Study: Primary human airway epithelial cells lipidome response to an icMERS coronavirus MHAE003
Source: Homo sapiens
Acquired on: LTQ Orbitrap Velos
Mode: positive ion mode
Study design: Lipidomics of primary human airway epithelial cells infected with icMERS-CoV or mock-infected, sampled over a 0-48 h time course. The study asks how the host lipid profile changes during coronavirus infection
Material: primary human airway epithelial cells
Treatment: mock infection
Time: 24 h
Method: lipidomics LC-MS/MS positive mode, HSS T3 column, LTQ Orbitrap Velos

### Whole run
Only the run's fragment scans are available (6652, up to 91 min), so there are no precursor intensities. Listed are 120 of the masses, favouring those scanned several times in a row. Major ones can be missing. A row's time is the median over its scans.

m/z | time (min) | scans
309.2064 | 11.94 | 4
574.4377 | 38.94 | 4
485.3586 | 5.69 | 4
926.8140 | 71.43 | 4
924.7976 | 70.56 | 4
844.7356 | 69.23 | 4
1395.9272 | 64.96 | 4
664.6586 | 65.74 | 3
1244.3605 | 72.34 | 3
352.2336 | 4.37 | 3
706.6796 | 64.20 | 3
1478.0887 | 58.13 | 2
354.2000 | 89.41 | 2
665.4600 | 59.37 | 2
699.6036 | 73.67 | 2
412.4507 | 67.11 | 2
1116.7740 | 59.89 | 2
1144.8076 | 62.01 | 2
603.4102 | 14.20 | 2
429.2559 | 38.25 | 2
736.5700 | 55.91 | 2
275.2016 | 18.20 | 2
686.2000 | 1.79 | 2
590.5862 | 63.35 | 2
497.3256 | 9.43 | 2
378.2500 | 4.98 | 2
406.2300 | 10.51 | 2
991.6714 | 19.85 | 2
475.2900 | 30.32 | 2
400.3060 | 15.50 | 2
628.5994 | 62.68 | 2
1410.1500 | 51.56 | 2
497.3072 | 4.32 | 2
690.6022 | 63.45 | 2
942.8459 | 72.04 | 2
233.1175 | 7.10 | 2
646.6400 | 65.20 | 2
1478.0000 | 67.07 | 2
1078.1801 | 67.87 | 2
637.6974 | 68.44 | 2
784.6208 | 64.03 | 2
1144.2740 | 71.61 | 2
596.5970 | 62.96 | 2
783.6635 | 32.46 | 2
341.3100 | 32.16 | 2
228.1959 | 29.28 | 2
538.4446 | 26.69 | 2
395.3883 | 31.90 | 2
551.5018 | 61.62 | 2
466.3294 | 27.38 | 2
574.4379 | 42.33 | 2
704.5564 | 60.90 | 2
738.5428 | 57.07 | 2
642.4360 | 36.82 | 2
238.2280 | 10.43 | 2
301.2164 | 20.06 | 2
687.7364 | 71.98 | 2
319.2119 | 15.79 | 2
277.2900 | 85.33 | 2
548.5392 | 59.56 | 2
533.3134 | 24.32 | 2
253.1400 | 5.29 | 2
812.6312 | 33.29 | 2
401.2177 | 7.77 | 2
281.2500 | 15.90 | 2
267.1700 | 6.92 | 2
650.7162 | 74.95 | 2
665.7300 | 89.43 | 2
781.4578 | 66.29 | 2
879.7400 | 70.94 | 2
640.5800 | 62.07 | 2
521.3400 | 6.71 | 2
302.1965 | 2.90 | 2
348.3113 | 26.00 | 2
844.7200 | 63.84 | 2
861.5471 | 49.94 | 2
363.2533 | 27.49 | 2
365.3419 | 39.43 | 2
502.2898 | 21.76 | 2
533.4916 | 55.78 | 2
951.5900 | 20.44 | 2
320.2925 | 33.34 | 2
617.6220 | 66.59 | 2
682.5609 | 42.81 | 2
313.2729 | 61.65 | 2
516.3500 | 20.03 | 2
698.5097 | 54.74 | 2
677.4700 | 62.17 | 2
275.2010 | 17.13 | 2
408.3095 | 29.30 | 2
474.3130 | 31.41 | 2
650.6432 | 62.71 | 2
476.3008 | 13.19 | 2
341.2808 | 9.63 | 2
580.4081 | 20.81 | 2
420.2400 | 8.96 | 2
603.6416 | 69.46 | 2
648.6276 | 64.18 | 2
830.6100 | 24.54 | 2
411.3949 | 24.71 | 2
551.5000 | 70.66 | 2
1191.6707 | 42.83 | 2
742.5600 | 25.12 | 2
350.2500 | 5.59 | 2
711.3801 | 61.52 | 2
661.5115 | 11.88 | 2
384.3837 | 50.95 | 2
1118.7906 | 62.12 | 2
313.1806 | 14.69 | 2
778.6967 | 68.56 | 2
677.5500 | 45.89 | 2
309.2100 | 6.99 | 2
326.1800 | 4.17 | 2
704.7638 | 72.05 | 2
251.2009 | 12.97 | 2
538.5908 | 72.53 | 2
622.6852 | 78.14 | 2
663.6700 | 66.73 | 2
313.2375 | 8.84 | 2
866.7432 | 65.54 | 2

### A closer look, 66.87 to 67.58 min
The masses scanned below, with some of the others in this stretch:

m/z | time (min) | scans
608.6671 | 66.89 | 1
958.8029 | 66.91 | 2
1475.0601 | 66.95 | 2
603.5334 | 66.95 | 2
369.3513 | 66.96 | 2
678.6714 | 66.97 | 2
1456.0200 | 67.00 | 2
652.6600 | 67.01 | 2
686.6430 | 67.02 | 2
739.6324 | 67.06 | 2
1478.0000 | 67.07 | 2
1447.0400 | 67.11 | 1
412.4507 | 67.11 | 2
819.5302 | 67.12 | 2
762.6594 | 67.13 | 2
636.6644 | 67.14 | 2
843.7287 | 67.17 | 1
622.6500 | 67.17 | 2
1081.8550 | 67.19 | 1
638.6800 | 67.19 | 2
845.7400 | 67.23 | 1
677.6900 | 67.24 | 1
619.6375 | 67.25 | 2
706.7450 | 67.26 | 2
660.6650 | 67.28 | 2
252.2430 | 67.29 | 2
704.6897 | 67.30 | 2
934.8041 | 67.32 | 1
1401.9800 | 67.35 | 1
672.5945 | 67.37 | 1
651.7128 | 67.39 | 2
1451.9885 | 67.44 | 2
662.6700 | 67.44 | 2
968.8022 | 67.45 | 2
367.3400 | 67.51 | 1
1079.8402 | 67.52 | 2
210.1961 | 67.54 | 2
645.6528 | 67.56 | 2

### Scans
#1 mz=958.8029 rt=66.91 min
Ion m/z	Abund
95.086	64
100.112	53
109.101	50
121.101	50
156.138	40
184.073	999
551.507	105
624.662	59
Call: Small ions: 100.112 C6H14N+, 95.086 C7H11+.

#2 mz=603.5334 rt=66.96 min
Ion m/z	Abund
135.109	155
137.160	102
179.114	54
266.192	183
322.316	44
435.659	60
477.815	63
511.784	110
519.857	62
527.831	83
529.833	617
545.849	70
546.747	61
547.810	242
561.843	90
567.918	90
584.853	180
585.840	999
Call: Composition C39H71O4+; not identified further. This scan alone may not settle the call.

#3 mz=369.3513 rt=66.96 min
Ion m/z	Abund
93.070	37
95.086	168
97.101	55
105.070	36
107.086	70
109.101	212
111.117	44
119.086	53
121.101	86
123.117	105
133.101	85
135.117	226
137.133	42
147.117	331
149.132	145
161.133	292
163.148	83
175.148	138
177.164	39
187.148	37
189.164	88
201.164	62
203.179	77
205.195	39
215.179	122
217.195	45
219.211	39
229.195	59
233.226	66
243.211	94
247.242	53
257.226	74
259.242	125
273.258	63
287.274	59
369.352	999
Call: Composition C27H45+; not identified further. Class: Steroids and steroid derivatives.
Peak formulas, by exact mass: 93.070 C7H9+ | 95.086 C7H11+ | 97.101 C7H13+ | 105.070 C8H9+ | 107.086 C8H11+ | 109.101 C8H13+ | 111.117 C8H15+ | 119.086 C9H11+ | 121.101 C9H13+ | 123.117 C9H15+ | 133.101 C10H13+ | 135.117 C10H15+ | 137.133 C10H17+ | 147.117 C11H15+ | 149.132 C11H17+ | 161.133 C12H17+ | 163.148 C12H19+ | 175.148 C13H19+ | 177.164 C13H21+ | 187.148 C14H19+ | 189.164 C14H21+ | 201.164 C15H21+ | 203.179 C15H23+ | 205.195 C15H25+ | 215.179 C16H23+ | 217.195 C16H25+ | 219.211 C16H27+ | 229.195 C17H25+ | 233.226 C17H29+ | 243.211 C18H27+ | 247.242 C18H31+ | 257.226 C19H29+ | 259.242 C19H31+ | 273.258 C20H33+ (loss of C7H12) | 287.274 C21H35+ (loss of C6H10) | 369.352 precursor

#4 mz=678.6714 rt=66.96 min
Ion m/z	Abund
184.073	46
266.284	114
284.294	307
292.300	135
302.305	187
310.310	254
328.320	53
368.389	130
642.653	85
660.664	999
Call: Tentatively the lipid Cer 44:1;O2 (C44H87NO3, [M+H]+).
Peak formulas, by exact mass: 266.284 C18H36N+ | 284.294 C18H38NO+ | 292.300 C20H38N+ | 302.305 C18H40NO2+ | 310.310 C20H40NO+ | 328.320 C20H42NO2+ | 368.389 C24H50NO+ | 642.653 C44H84NO+ (loss of 2 H2O) | 660.664 C44H86NO2+ (loss of H2O)

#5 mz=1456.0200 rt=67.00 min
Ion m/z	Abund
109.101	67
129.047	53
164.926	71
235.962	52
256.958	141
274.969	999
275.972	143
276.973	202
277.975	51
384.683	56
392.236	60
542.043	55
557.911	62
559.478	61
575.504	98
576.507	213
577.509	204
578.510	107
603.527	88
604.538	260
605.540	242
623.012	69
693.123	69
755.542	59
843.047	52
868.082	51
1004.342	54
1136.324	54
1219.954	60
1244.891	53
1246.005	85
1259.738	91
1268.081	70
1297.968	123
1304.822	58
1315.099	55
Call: Best ion formula, uncertain: C81H149O17P2+. This ion alone may not settle the call.

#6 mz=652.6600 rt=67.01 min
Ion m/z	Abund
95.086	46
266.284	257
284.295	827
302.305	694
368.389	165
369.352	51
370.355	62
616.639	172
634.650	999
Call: C42H86NO3+; most likely C42H85NO3 as [M+H]+. No structure assigned. Class: Sphingolipids.
Peak formulas, by exact mass: 95.086 C7H11+ | 266.284 C18H36N+ | 284.295 C18H38NO+ | 302.305 C18H40NO2+ | 368.389 C24H50NO+ | 616.639 C42H82NO+ (loss of 2 H2O) | 634.650 C42H84NO2+ (loss of H2O)

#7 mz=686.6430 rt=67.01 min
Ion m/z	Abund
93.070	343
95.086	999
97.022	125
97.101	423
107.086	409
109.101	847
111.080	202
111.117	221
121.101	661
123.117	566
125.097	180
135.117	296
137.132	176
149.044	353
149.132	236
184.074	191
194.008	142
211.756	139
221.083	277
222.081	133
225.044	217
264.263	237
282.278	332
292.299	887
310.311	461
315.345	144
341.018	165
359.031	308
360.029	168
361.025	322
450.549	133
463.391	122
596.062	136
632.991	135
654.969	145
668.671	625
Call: Small ions: 149.132 C11H17+, 135.117 C10H15+, 123.117 C9H15+, 121.101 C9H13+, 111.117 C8H15+, 109.101 C8H13+, 107.086 C8H11+, 97.101 C7H13+, 95.086 C7H11+, 93.070 C7H9+.

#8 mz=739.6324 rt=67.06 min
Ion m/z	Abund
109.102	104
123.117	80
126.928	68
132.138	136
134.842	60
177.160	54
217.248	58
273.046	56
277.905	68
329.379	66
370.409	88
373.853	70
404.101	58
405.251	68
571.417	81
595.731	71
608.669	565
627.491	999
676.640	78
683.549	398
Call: Small ions: 132.138 C7H18NO+, 123.117 C9H15+, 109.102 C8H13+.

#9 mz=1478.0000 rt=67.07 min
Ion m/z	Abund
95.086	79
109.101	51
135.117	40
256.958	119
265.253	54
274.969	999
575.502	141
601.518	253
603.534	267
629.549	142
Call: Tentatively the lipid CL 72:5 (C81H148O17P2, [M+Na]+).
Peak formulas, by exact mass: 95.086 C7H11+ | 109.101 C8H13+ | 135.117 C10H15+ | 256.958 C3H8NaO8P2+ | 265.253 C18H33O+

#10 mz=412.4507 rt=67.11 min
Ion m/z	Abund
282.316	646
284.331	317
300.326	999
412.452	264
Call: C27H58NO+; most likely C27H58NO as [M]+. No structure assigned. Class: Organonitrogen compounds.
Peak formulas, by exact mass: 282.316 C19H40N+ | 284.331 C19H42N+ | 300.326 C19H42NO+ | 412.452 precursor

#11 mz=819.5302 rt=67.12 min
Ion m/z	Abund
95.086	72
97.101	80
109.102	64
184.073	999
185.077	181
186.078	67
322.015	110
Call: Small ions: 109.102 C8H13+, 97.101 C7H13+, 95.086 C7H11+.

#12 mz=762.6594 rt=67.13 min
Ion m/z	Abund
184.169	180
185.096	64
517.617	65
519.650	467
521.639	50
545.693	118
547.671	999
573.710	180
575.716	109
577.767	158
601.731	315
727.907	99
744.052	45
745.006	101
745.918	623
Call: Composition C47H88NO6+; not identified further. This scan alone may not settle the call. Some main peaks are unassigned, so the spectrum may be mixed.

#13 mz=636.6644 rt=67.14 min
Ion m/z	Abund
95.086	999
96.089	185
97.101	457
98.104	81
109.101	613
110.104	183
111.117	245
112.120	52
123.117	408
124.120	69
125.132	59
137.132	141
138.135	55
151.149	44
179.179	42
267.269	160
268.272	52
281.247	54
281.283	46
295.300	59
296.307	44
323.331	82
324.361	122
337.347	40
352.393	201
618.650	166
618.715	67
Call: Composition C42H86NO2+; not identified further.
Peak formulas, by exact mass: 95.086 C7H11+ | 97.101 C7H13+ | 109.101 C8H13+ | 111.117 C8H15+ | 123.117 C9H15+ | 125.132 C9H17+ | 137.132 C10H17+ | 151.149 C11H19+ | 179.179 C13H23+ | 267.269 C18H35O+ | 281.247 C18H33O2+ | 281.283 C19H37O+ | 295.300 C20H39O+ | 323.331 C22H43O+ | 324.361 C22H46N+ | 337.347 C23H45O+ | 352.393 C24H50N+ | 618.650 C42H84NO+ (loss of H2O)

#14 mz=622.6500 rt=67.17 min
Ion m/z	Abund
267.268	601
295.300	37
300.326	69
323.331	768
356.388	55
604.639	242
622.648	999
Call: Best ion formula, uncertain: C41H84NO2+.
Peak formulas, by exact mass: 267.268 C18H35O+ | 295.300 C20H39O+ | 300.326 C19H42NO+ | 323.331 C22H43O+ | 356.388 C23H50NO+ | 604.639 C41H82NO+ (loss of H2O) | 622.648 precursor

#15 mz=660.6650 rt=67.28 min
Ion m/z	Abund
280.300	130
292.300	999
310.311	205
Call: Composition C44H86NO2+; not identified further. Class: Sphingolipids.
Peak formulas, by exact mass: 280.300 C19H38N+ | 292.300 C20H38N+ | 310.311 C20H40NO+

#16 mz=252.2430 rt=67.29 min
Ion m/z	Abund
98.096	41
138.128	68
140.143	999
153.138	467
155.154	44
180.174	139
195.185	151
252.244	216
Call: C15H30N3+; most likely C15H29N3 as [M+H]+. No structure assigned.
Peak formulas, by exact mass: 98.096 C6H12N+ | 138.128 C9H16N+ | 140.143 C9H18N+ | 153.138 C9H17N2+ (loss of C6H13N) | 155.154 C9H19N2+ (loss of C6H11N) | 180.174 C12H22N+ (loss of C3H8N2) | 195.185 C12H23N2+ (loss of C3H7N) | 252.244 precursor

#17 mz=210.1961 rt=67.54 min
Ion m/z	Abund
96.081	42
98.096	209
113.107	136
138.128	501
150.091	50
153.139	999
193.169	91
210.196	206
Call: C12H24N3+; most likely C12H23N3 as [M+H]+. No structure assigned.
Peak formulas, by exact mass: 96.081 C6H10N+ | 98.096 C6H12N+ | 113.107 C6H13N2+ (loss of C6H11N) | 138.128 C9H16N+ (loss of C3H8N2) | 153.139 C9H17N2+ (loss of C3H7N) | 193.169 C12H21N2+ (loss of NH3) | 210.196 precursor

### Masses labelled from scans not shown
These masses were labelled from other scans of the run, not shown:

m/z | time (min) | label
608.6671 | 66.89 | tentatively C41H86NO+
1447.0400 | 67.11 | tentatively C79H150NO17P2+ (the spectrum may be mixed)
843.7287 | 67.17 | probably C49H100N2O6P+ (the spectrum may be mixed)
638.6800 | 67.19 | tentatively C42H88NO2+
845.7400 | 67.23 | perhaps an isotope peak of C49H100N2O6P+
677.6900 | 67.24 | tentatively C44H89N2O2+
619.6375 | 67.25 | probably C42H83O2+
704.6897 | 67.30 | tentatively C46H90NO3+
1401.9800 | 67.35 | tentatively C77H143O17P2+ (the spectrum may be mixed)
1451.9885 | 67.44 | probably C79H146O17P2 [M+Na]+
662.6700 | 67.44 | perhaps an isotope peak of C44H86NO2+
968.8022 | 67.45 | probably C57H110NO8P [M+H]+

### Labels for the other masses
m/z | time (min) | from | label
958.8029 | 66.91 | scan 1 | unknown
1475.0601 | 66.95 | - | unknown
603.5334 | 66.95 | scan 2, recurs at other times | probably C39H71O4+ (perhaps background, or a peak's tail)
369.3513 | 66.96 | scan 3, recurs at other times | C27H45+ (perhaps background, or a peak's tail)
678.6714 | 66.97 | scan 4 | tentatively Cer 44:1;O2, C44H87NO3 [M+H]+
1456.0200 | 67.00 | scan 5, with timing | probably [M+H]+ of the molecule that gives 1478.0000 (tentatively CL 72:5)
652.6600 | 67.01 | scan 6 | probably C42H85NO3 [M+H]+
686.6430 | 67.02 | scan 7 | unknown
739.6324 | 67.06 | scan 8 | unknown
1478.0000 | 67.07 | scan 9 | tentatively CL 72:5, C81H148O17P2 [M+Na]+
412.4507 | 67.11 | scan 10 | probably C27H58NO [M]+
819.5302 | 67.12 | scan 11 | unknown
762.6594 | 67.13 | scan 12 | probably C47H88NO6+ (the spectrum may be mixed)
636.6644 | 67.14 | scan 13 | C42H86NO2+
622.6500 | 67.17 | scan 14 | tentatively C41H84NO2+
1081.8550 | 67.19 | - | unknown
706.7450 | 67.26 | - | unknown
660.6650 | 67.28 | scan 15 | C44H86NO2+
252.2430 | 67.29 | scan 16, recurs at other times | probably C15H29N3 [M+H]+ (perhaps background, or a peak's tail)
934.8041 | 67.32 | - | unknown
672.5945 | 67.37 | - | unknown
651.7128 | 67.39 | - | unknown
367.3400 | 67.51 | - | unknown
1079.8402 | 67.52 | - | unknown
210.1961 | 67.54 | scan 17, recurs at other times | probably C12H23N3 [M+H]+ (perhaps background, or a peak's tail)
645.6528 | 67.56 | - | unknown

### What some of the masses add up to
- At 67.07 min, 2 masses probably come from one molecule, tentatively CL 72:5 (C81H148O17P2): 1478.0000 [M+Na]+ and 1456.0200 [M+H]+.